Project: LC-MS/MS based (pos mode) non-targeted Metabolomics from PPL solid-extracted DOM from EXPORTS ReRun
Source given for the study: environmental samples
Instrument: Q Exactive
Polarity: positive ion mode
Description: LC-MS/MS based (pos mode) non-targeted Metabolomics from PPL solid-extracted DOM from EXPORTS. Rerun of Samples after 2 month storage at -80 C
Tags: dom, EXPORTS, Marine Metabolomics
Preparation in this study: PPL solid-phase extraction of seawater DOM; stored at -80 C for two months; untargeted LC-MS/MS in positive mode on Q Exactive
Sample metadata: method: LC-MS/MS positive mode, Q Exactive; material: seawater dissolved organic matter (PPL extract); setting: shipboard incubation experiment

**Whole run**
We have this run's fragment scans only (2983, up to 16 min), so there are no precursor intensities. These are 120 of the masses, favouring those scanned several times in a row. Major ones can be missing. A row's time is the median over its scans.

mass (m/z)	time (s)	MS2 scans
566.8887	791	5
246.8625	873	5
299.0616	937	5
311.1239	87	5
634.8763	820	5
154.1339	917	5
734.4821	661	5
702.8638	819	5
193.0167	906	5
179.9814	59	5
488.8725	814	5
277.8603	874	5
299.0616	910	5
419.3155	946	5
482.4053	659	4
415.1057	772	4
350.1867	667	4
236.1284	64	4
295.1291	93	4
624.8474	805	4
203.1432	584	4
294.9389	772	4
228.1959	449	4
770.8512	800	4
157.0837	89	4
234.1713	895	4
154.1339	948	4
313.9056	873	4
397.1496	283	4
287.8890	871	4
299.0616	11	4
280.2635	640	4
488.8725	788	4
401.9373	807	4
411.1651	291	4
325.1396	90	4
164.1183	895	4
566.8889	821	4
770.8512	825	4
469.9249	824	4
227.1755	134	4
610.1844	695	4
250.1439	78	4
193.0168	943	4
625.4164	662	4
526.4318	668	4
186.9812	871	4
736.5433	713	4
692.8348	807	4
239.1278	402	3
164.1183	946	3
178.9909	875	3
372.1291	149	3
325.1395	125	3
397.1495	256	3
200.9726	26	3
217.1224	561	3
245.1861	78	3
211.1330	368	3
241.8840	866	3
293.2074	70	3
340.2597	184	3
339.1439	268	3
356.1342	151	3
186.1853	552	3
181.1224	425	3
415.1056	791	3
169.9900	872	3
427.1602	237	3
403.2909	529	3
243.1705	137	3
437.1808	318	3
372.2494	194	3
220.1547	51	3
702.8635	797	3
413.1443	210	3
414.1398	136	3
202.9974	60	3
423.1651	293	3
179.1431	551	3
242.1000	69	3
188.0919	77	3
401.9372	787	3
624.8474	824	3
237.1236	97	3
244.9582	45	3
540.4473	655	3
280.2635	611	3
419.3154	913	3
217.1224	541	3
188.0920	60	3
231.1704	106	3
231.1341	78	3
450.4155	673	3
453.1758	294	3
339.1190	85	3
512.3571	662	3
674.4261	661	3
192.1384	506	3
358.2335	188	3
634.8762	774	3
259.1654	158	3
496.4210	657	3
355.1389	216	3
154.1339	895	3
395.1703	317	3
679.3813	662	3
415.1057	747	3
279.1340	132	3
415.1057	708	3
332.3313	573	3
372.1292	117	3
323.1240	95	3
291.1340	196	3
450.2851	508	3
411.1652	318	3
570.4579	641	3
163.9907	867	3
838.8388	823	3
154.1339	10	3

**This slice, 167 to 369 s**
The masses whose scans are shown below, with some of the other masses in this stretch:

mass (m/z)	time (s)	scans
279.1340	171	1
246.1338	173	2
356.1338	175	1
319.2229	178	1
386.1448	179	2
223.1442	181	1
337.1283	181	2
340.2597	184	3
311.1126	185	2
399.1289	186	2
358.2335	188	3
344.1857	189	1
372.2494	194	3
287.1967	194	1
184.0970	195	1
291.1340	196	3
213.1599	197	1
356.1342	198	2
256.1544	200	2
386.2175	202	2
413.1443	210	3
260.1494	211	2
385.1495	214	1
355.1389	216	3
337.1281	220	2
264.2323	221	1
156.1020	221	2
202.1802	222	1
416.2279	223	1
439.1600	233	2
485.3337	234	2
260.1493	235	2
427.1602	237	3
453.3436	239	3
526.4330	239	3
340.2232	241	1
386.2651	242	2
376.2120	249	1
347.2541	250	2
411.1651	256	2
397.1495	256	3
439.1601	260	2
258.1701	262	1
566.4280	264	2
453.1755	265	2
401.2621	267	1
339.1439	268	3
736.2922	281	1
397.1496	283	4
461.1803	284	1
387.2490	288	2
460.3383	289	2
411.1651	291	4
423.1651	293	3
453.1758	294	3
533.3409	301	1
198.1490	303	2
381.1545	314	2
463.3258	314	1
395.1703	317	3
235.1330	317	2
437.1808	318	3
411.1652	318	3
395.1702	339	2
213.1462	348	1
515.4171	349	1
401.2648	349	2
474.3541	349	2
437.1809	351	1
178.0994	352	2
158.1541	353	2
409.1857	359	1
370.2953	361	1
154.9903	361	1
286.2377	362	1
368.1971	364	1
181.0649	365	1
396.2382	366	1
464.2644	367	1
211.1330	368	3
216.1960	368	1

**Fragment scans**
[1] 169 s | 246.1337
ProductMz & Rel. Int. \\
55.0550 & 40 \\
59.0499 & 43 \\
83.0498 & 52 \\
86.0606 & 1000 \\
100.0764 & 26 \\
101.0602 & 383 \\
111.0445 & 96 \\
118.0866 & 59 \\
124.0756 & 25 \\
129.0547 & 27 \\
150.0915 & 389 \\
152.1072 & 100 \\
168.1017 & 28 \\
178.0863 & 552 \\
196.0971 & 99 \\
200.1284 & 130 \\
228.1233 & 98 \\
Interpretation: Likely formula C11H19NO5 ([M+H]+, ion C11H20NO5+). Likely class: Carboxylic acids and derivatives.
Assigned peaks:
- 55.0550 = C4H7+
- 59.0499 = C3H7O+
- 83.0498 = C5H7O+
- 86.0606 = C4H8NO+
- 101.0602 = C5H9O2+
- 111.0445 = C6H7O2+
- 118.0866 = C5H12NO2+
- 150.0915 = C9H12NO+
- 152.1072 = C9H14NO+ (C2H6O4 lost)
- 178.0863 = C10H12NO2+
- 196.0971 = C10H14NO3+
- 200.1284 = C10H18NO3+ (CH2O2 lost)
- 228.1233 = C11H18NO4+ (H2O lost)
Possible structures for C11H19NO5 [M+H]+ (probability):
- 6-[(4-methoxy-4-oxobutyl)amino]-6-oxohexanoic acid, COC(=O)CCCNC(=O)CCCCC(=O)O, p=17%
- none of these, p=83%

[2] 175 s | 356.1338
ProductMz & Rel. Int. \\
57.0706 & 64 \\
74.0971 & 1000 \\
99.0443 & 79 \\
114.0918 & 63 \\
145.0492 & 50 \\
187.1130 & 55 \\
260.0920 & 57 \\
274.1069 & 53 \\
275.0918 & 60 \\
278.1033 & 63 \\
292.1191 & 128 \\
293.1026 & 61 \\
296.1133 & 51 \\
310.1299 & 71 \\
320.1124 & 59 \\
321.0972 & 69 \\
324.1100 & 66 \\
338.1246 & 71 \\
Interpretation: The ion is C16H22NO8+.
Assigned peaks:
- 57.0706 = C4H9+
- 74.0971 = C4H12N+
- 99.0443 = C5H7O2+
- 114.0918 = C6H12NO+
- 145.0492 = C6H9O4+
- 187.1130 = C13H15O+
- 260.0920 = C14H14NO4+
- 275.0918 = C15H15O5+
- 278.1033 = C14H16NO5+ (C2H6O3 lost)
- 292.1191 = C15H18NO5+ (CH2O2 + H2O lost)
- 293.1026 = C15H17O6+ (CH5NO2 lost)
- 296.1133 = C14H18NO6+ (C2H4O2 lost)
- 310.1299 = C15H20NO6+ (CH2O2 lost)
- 321.0972 = C16H17O7+ (H2O + NH3 lost)
- 338.1246 = C16H20NO7+ (H2O lost)

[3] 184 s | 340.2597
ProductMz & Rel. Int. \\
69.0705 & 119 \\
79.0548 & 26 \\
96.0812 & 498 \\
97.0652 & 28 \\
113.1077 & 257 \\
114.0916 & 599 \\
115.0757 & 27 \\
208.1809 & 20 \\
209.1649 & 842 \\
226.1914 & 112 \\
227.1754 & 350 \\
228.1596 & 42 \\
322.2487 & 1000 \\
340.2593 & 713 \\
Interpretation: The ion is C18H34N3O3+. Likely class: Lactams.
Assigned peaks:
- 69.0705 = C5H9+
- 96.0812 = C6H10N+
- 113.1077 = C6H13N2+
- 114.0916 = C6H12NO+
- 209.1649 = C12H21N2O+
- 226.1914 = C12H24N3O+
- 227.1754 = C12H23N2O2+
- 228.1596 = C12H22NO3+
- 322.2487 = C18H32N3O2+ (H2O lost)
- 340.2593 = precursor

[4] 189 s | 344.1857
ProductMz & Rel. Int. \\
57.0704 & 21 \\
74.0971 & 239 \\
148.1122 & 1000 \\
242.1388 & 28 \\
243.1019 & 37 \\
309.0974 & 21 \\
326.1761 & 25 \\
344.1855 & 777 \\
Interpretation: The ion is C20H26NO4+.
Assigned peaks:
- 74.0971 = C4H12N+
- 148.1122 = C10H14N+
- 344.1855 = precursor

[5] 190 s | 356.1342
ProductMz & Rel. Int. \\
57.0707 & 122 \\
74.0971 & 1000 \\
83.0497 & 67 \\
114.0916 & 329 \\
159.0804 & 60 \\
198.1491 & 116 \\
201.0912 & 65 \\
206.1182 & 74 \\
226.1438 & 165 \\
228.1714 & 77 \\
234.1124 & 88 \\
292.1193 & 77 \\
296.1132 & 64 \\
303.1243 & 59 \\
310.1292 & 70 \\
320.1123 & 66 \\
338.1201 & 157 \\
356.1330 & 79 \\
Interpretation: The ion is C16H22NO8+.
Assigned peaks:
- 57.0707 = C4H9+
- 74.0971 = C4H12N+
- 83.0497 = C5H7O+
- 114.0916 = C6H12NO+
- 159.0804 = C11H11O+
- 201.0912 = C13H13O2+
- 206.1182 = C12H16NO2+
- 226.1438 = C12H20NO3+
- 234.1124 = C13H16NO3+
- 292.1193 = C15H18NO5+ (CH2O2 + H2O lost)
- 296.1132 = C14H18NO6+ (C2H4O2 lost)
- 310.1292 = C15H20NO6+ (CH2O2 lost)
- 356.1330 = precursor

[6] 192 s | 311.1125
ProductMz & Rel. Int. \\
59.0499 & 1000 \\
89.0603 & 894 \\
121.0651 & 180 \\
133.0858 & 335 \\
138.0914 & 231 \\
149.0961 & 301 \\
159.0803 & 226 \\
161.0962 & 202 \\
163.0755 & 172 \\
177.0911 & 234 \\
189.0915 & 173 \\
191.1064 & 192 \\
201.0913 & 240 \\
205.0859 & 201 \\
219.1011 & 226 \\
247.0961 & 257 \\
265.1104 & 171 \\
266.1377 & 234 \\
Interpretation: Likely formula C15H18O7 ([M+H]+, ion C15H19O7+).
Assigned peaks:
- 59.0499 = C3H7O+
- 89.0603 = C4H9O2+
- 121.0651 = C8H9O+
- 133.0858 = C6H13O3+
- 149.0961 = C10H13O+
- 159.0803 = C11H11O+
- 161.0962 = C11H13O+
- 163.0755 = C10H11O2+
- 177.0911 = C11H13O2+
- 189.0915 = C12H13O2+
- 191.1064 = C12H15O2+
- 201.0913 = C13H13O2+
- 205.0859 = C12H13O3+
- 219.1011 = C13H15O3+ (C2H4O4 lost)
- 247.0961 = C14H15O4+ (CH2O2 + H2O lost)

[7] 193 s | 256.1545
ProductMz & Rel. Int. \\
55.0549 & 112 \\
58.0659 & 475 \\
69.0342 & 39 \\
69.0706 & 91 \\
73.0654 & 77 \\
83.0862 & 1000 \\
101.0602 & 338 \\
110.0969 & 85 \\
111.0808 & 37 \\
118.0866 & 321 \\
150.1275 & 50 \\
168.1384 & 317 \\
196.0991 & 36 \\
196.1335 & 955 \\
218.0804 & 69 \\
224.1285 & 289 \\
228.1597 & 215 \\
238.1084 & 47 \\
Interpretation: The ion is C13H22NO4+.
Assigned peaks:
- 55.0549 = C4H7+
- 58.0659 = C3H8N+
- 69.0706 = C5H9+
- 73.0654 = C4H9O+
- 83.0862 = C6H11+
- 101.0602 = C5H9O2+
- 110.0969 = C7H12N+
- 118.0866 = C5H12NO2+
- 150.1275 = C10H16N+
- 168.1384 = C10H18NO+ (C3H4O3 lost)
- 196.1335 = C11H18NO2+ (C2H4O2 lost)
- 224.1285 = C12H18NO3+ (CH4O lost)
- 228.1597 = C12H22NO3+ (CO lost)

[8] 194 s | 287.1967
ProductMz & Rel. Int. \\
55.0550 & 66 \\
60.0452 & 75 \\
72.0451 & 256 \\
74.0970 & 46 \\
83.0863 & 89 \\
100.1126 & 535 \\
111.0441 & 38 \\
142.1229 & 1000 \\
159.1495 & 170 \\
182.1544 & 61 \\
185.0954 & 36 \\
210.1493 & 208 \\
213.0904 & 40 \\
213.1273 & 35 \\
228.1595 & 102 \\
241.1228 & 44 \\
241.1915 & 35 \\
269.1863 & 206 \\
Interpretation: Likely formula C14H26N2O4 ([M+H]+, ion C14H27N2O4+).
Assigned peaks:
- 55.0550 = C4H7+
- 60.0452 = C2H6NO+
- 72.0451 = C3H6NO+
- 74.0970 = C4H12N+
- 83.0863 = C6H11+
- 100.1126 = C6H14N+
- 142.1229 = C8H16NO+
- 159.1495 = C8H19N2O+
- 182.1544 = C11H20NO+
- 210.1493 = C12H20NO2+ (C2H7NO2 lost)
- 228.1595 = C12H22NO3+ (C2H5NO lost)
- 269.1863 = C14H25N2O3+ (H2O lost)
Possible structures for C14H26N2O4 [M+H]+ (probability):
- CC(=O)NCCCCCCNC(=O)CCCCC(=O)O (in silico), p=20%
- none of these, p=80%

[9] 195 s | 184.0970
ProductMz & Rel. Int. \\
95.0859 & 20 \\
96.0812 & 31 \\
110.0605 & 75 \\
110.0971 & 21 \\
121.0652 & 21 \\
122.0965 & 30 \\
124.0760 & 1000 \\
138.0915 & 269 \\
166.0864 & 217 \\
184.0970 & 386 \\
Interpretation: Likely formula C9H13NO3 ([M+H]+, ion C9H14NO3+).
Assigned peaks:
- 110.0605 = C6H8NO+ (C3H6O2 lost)
- 124.0760 = C7H10NO+ (C2H4O2 lost)
- 138.0915 = C8H12NO+ (CH2O2 lost)
- 166.0864 = C9H12NO2+ (H2O lost)
- 184.0970 = precursor
Possible structures for C9H13NO3 [M+H]+ (probability):
- CC1(C)OC(=O)C2C(=O)NCCC21, p=7%
- O=C(O)CC12CCCN1C(=O)CC2 (in silico), p=4%
- none of these, p=89%

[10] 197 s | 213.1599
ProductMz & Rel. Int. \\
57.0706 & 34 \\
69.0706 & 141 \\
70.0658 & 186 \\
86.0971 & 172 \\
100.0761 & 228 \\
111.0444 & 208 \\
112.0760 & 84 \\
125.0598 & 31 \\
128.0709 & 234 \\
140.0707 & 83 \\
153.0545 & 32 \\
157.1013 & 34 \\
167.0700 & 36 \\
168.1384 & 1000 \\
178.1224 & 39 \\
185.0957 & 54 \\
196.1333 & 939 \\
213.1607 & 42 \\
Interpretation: The ion is C11H21N2O2+.
Assigned peaks:
- 69.0706 = C5H9+
- 70.0658 = C4H8N+
- 86.0971 = C5H12N+
- 100.0761 = C5H10NO+
- 111.0444 = C6H7O2+
- 112.0760 = C6H10NO+
- 128.0709 = C6H10NO2+ (C5H11N lost)
- 140.0707 = C7H10NO2+ (C4H11N lost)
- 168.1384 = C10H18NO+ (CH3NO lost)
- 196.1333 = C11H18NO2+ (NH3 lost)
- 213.1607 = precursor

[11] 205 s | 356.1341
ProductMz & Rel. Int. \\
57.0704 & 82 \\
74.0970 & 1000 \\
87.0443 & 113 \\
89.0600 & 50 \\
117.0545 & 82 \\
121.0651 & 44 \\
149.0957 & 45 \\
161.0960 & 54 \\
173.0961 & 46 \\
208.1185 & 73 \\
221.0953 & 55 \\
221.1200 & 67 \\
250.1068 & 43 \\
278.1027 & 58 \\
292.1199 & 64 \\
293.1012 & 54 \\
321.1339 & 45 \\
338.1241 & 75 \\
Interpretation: The ion is C16H22NO8+.
Assigned peaks:
- 57.0704 = C4H9+
- 74.0970 = C4H12N+
- 87.0443 = C4H7O2+
- 89.0600 = C4H9O2+
- 117.0545 = C5H9O3+
- 121.0651 = C8H9O+
- 149.0957 = C10H13O+
- 161.0960 = C11H13O+
- 173.0961 = C12H13O+
- 208.1185 = C8H18NO5+
- 278.1027 = C14H16NO5+ (C2H6O3 lost)
- 338.1241 = C16H20NO7+ (H2O lost)

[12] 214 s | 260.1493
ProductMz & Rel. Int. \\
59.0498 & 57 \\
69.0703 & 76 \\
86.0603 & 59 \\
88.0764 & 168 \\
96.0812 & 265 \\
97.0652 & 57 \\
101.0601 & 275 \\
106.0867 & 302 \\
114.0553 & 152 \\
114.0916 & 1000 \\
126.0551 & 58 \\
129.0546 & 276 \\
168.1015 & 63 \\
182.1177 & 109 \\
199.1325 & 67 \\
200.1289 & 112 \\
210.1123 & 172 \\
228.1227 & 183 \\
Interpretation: Likely formula C12H21NO5 ([M+H]+, ion C12H22NO5+). Likely class: Fatty Acyls.
Assigned peaks:
- 59.0498 = C3H7O+
- 69.0703 = C5H9+
- 86.0603 = C4H8NO+
- 88.0764 = C4H10NO+
- 96.0812 = C6H10N+
- 97.0652 = C6H9O+
- 101.0601 = C5H9O2+
- 106.0867 = C4H12NO2+
- 114.0553 = C5H8NO2+
- 114.0916 = C6H12NO+
- 126.0551 = C6H8NO2+
- 129.0546 = C6H9O3+
- 168.1015 = C9H14NO2+ (C3H8O3 lost)
- 182.1177 = C10H16NO2+ (C2H6O3 lost)
- 199.1325 = C11H19O3+ (CH3NO2 lost)
- 200.1289 = C10H18NO3+ (C2H4O2 lost)
- 210.1123 = C11H16NO3+
- 228.1227 = C11H18NO4+ (CH4O lost)

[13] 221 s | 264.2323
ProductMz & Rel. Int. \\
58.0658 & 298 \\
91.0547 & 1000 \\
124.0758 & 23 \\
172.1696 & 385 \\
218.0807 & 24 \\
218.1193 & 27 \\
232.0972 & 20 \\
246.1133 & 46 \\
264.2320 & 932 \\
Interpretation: Likely formula C17H30NO ([M]+, ion C17H30NO+). Likely class: Benzene and substituted derivatives.
Assigned peaks:
- 58.0658 = C3H8N+
- 91.0547 = C7H7+
- 172.1696 = C10H22NO+ (C7H8 lost)
- 264.2320 = precursor
Possible structures for C17H30NO [M]+ (probability):
- C[N+](C)(CCCCCCCCO)Cc1ccccc1 (in silico), p=23%
- none of these, p=77%

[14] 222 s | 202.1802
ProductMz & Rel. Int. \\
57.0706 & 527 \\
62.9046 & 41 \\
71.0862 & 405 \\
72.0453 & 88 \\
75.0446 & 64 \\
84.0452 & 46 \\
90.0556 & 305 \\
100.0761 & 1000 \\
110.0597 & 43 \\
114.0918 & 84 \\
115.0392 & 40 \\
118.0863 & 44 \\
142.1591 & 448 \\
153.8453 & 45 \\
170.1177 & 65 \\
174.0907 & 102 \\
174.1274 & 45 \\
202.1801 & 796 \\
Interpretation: Likely formula C11H23NO2 ([M+H]+, ion C11H24NO2+). Likely class: Carboxylic acids and derivatives.
Assigned peaks:
- 57.0706 = C4H9+
- 71.0862 = C5H11+
- 72.0453 = C3H6NO+
- 75.0446 = C3H7O2+
- 84.0452 = C4H6NO+
- 90.0556 = C3H8NO2+
- 100.0761 = C5H10NO+
- 114.0918 = C6H12NO+ (C5H12O lost)
- 118.0863 = C5H12NO2+ (C6H12 lost)
- 142.1591 = C9H20N+ (C2H4O2 lost)
- 202.1801 = precursor

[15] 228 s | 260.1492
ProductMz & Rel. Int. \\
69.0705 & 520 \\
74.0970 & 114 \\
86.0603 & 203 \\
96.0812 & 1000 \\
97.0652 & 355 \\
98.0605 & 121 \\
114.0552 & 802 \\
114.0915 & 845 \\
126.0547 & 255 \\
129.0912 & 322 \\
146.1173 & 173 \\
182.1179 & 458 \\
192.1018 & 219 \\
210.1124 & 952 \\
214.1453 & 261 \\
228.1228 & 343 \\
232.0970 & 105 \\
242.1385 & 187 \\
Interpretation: Likely formula C12H21NO5 ([M+H]+, ion C12H22NO5+). Likely class: Fatty Acyls.
Assigned peaks:
- 69.0705 = C5H9+
- 74.0970 = C4H12N+
- 86.0603 = C4H8NO+
- 96.0812 = C6H10N+
- 97.0652 = C6H9O+
- 98.0605 = C5H8NO+
- 114.0552 = C5H8NO2+
- 114.0915 = C6H12NO+
- 126.0547 = C6H8NO2+
- 129.0912 = C7H13O2+
- 146.1173 = C7H16NO2+
- 182.1179 = C10H16NO2+ (C2H6O3 lost)
- 192.1018 = C11H14NO2+
- 210.1124 = C11H16NO3+
- 228.1228 = C11H18NO4+ (CH4O lost)
- 242.1385 = C12H20NO4+ (H2O lost)
Possible structures for C12H21NO5 [M+H]+ (probability):
- COC(=O)CCCCCNC(=O)CCCC(=O)O (in silico), p=15%
- 6-(5-carboxypentylamino)-6-oxohexanoic acid, O=C(O)CCCCCNC(=O)CCCCC(=O)O, p=5%
- none of these, p=80%

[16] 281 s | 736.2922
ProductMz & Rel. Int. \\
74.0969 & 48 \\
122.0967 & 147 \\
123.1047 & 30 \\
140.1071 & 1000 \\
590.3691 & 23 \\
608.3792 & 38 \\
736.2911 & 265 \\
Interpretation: Small ions: 140.1071 C8H14NO+, 122.0967 C8H12N+.

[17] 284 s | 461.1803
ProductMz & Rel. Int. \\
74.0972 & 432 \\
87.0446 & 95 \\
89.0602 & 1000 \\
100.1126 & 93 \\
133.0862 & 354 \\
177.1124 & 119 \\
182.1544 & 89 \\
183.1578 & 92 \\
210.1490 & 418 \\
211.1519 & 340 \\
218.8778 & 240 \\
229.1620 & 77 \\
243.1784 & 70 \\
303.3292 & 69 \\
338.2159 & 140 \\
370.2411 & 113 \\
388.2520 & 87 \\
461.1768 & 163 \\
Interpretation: Small ions: 133.0862 C6H13O3+, 100.1126 C6H14N+, 89.0602 C4H9O2+, 87.0446 C4H7O2+. Commonly read as 133.0862 (polyethylene glycol unit), 89.0602 (polyethylene glycol unit), though other structures fit.

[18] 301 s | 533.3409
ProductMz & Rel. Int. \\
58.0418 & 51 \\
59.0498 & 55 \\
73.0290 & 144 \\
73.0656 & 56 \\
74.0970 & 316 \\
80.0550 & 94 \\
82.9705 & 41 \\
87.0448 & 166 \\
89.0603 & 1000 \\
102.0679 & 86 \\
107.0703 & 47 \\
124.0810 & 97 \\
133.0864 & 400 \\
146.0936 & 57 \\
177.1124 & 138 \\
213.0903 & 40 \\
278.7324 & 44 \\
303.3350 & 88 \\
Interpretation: Small ions: 133.0864 C6H13O3+, 89.0603 C4H9O2+, 74.0970 C4H12N+, 73.0290 C3H5O2+. Commonly read as 133.0864 (polyethylene glycol unit), 89.0603 (polyethylene glycol unit), though other structures fit.

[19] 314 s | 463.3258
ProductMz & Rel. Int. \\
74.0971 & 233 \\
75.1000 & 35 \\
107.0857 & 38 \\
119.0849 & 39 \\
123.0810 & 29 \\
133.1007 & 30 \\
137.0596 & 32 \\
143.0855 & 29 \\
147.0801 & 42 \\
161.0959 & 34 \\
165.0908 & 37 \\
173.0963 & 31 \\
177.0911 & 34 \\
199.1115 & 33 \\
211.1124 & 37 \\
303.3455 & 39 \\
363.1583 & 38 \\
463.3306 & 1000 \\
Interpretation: Small ions: 143.0855 C11H11+, 123.0810 C8H11O+, 107.0857 C8H11+.

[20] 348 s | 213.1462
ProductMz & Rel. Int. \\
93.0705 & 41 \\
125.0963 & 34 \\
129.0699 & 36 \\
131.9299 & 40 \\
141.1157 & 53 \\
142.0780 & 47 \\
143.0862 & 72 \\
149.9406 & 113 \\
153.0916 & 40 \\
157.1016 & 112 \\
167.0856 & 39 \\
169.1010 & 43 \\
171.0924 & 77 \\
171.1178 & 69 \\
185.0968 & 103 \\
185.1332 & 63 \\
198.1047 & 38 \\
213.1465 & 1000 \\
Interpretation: The ion is C10H22NaO3+. This ion alone may not settle the call.

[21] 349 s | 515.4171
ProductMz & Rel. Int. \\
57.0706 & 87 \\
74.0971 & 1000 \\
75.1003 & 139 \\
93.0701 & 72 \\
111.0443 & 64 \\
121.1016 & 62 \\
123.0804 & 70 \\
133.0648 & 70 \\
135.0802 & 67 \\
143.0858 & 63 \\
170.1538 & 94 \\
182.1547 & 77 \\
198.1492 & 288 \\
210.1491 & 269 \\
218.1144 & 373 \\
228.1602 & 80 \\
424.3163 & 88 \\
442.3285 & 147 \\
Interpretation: Formula candidates: C27H55N4O5+ 0.28. Small ions: 143.0858 C11H11+, 133.0648 C9H9O+, 123.0804 C8H11O+, 121.1016 C9H13+, 111.0443 C6H7O2+, 93.0701 C7H9+, 74.0971 C4H12N+.

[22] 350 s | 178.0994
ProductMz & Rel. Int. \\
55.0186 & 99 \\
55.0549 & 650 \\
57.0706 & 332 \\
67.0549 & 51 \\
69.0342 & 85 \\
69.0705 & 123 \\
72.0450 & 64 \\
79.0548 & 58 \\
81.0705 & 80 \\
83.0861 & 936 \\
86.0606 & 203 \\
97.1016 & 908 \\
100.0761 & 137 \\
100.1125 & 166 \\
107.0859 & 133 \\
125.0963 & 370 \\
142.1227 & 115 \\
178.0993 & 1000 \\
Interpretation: Likely formula C8H16ClNO ([M+H]+, ion C8H17ClNO+).
Assigned peaks:
- 55.0186 = C3H3O+
- 55.0549 = C4H7+
- 57.0706 = C4H9+
- 67.0549 = C5H7+
- 69.0342 = C4H5O+
- 69.0705 = C5H9+
- 72.0450 = C3H6NO+
- 79.0548 = C6H7+
- 81.0705 = C6H9+
- 83.0861 = C6H11+ (C2H6ClNO lost)
- 86.0606 = C4H8NO+ (C4H9Cl lost)
- 97.1016 = C7H13+ (CH4ClNO lost)
- 100.0761 = C5H10NO+ (C3H7Cl lost)
- 100.1125 = C6H14N+ (C2H3ClO lost)
- 142.1227 = C8H16NO+ (HCl lost)
- 178.0993 = precursor
Possible structures for C8H16ClNO [M+H]+ (probability):
- 8-chlorooctanamide, NC(=O)CCCCCCCCl, p=34%
- 3-chlorooctanamide, CCCCCC(Cl)CC(N)=O, p=6%
- none of these, p=60%

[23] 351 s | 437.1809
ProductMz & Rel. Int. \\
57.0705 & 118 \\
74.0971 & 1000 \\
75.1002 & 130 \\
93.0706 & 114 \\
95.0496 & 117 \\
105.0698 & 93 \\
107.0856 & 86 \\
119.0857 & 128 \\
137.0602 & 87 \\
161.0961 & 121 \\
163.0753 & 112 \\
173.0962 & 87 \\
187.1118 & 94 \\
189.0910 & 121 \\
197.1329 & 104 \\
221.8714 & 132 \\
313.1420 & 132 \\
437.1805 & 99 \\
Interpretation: Best ion formula, uncertain: C22H29O9+. A better scan would help confirm this. Some main peaks are unassigned, so the spectrum may be mixed.

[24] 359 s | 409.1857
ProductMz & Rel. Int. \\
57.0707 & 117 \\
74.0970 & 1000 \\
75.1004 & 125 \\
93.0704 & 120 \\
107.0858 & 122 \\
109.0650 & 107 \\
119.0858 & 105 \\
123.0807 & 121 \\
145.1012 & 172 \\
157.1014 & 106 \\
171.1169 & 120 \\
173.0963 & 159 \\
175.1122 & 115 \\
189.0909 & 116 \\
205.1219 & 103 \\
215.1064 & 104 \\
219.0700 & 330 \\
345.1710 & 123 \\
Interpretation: Likely formula C21H28O8 ([M+H]+, ion C21H29O8+). A better scan would help confirm this.
Assigned peaks:
- 57.0707 = C4H9+
- 93.0704 = C7H9+
- 107.0858 = C8H11+
- 109.0650 = C7H9O+
- 119.0858 = C9H11+
- 123.0807 = C8H11O+
- 145.1012 = C11H13+
- 157.1014 = C12H13+
- 171.1169 = C13H15+
- 173.0963 = C12H13O+
- 175.1122 = C12H15O+
- 189.0909 = C12H13O2+
- 205.1219 = C13H17O2+
- 215.1064 = C14H15O2+
- 345.1710 = C20H25O5+ (CH2O2 + H2O lost)

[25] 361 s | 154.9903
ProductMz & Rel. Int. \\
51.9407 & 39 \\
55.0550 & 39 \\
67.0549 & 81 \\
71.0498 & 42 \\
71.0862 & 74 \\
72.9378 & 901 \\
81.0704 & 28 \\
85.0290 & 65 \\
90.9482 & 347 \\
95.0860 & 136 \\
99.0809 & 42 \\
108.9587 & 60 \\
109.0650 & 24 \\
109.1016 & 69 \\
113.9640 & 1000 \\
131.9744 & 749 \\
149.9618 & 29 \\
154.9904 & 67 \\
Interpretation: Reads as inorganic or metal-containing ion.

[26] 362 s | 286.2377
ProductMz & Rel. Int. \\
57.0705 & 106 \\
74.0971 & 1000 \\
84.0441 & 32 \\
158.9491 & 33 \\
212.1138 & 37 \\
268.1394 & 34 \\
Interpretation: Likely formula C16H31NO3 ([M+H]+, ion C16H32NO3+).
Assigned peaks:
- 57.0705 = C4H9+
- 74.0971 = C4H12N+

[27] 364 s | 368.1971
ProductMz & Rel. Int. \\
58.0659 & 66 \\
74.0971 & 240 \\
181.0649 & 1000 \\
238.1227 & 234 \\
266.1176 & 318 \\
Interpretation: Best ion formula, uncertain: C21H26N3O3+.
Assigned peaks:
- 58.0659 = C3H8N+
- 74.0971 = C4H12N+
- 181.0649 = C13H9O+
- 238.1227 = C16H16NO+
- 266.1176 = C17H16NO2+

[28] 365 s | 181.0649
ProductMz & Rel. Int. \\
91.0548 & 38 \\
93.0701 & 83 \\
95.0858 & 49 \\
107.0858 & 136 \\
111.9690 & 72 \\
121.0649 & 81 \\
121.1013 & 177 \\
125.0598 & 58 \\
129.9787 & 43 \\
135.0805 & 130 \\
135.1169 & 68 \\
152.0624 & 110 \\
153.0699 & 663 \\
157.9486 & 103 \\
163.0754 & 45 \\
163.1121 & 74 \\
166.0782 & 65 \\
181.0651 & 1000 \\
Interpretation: Best ion formula, uncertain: C13H9O+.

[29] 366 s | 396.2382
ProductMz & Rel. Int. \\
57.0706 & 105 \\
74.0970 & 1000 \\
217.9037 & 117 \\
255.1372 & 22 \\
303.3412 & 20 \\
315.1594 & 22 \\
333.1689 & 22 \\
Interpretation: Best ion formula, uncertain: C21H34NO6+. This ion alone may not settle the call.
Assigned peaks:
- 57.0706 = C4H9+
- 74.0970 = C4H12N+

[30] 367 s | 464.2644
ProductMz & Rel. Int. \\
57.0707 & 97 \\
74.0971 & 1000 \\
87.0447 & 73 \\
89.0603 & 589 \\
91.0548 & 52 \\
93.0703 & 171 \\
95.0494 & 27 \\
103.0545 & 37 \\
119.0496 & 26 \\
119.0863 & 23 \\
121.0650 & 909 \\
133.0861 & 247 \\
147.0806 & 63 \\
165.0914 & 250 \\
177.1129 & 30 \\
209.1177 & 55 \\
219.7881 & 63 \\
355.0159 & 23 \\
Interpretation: Small ions: 165.0914 C10H13O2+, 133.0861 C6H13O3+, 121.0650 C8H9O+, 93.0703 C7H9+, 91.0548 C7H7+, 89.0603 C4H9O2+, 87.0447 C4H7O2+. Commonly read as 133.0861 (polyethylene glycol unit), 89.0603 (polyethylene glycol unit), though other structures fit.

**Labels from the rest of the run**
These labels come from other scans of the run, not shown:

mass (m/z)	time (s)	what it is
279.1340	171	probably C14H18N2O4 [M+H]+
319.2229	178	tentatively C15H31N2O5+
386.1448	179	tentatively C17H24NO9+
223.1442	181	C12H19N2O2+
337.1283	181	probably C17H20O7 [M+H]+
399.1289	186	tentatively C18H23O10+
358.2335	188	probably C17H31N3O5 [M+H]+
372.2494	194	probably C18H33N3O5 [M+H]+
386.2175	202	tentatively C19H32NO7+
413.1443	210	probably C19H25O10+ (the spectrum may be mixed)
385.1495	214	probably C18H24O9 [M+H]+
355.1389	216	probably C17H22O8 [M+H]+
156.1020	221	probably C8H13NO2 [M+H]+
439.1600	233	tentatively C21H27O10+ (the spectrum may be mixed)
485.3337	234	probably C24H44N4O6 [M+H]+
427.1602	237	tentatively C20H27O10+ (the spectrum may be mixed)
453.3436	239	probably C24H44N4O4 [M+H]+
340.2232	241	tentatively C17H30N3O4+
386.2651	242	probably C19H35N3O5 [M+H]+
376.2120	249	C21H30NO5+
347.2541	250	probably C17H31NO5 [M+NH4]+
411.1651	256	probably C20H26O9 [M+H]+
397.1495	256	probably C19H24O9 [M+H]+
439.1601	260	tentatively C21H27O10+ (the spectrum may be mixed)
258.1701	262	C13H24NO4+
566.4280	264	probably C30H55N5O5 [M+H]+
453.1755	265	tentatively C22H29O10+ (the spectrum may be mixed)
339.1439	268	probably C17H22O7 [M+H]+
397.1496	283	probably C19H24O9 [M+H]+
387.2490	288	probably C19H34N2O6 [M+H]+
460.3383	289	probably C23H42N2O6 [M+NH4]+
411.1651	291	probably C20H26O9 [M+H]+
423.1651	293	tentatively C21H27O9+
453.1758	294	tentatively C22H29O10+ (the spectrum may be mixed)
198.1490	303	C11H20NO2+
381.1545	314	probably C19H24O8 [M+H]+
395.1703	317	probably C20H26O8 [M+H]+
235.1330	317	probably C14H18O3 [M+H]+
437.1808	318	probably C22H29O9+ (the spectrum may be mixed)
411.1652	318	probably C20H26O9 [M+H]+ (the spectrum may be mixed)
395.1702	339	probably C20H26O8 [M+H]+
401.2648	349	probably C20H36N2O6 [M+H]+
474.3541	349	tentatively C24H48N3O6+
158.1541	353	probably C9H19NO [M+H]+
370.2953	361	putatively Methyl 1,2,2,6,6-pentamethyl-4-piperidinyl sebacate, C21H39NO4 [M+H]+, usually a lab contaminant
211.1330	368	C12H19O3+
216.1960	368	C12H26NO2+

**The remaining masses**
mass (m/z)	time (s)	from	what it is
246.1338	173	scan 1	probably C11H19NO5 [M+H]+
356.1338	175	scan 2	C16H22NO8+
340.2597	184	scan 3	C18H34N3O3+
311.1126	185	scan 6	probably C15H18O7 [M+H]+
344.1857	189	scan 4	C20H26NO4+
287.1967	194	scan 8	probably C14H26N2O4 [M+H]+
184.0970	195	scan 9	probably C9H13NO3 [M+H]+
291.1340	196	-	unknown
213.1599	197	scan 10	C11H21N2O2+
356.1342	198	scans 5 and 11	C16H22NO8+
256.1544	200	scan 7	C13H22NO4+
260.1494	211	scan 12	probably C12H21NO5 [M+H]+
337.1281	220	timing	probably [M+H-H2O]+ of the molecule that gives 355.1389 (C17H22O8)
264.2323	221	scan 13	probably C17H30NO [M]+
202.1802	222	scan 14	probably C11H23NO2 [M+H]+
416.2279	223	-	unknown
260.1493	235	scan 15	probably C12H21NO5 [M+H]+
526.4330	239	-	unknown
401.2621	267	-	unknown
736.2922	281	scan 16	unknown
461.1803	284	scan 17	unknown
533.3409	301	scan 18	unknown
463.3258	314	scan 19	unknown
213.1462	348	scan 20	probably C10H22NaO3+
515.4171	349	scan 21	unknown
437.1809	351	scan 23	tentatively C22H29O9+ (the spectrum may be mixed)
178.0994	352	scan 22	probably C8H16ClNO [M+H]+
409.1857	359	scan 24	probably C21H28O8 [M+H]+
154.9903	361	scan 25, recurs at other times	probably an inorganic or metal-containing ion (perhaps background, or a peak's tail)
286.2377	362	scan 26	probably C16H31NO3 [M+H]+
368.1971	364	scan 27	tentatively C21H26N3O3+
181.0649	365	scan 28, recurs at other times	tentatively C13H9O+ (perhaps background, or a peak's tail)
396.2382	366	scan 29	tentatively C21H34NO6+
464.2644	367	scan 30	unknown

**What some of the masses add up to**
- At 216 s, 2 masses probably come from one molecule, C17H22O8: 355.1389 [M+H]+ and 337.1281 [M+H-H2O]+.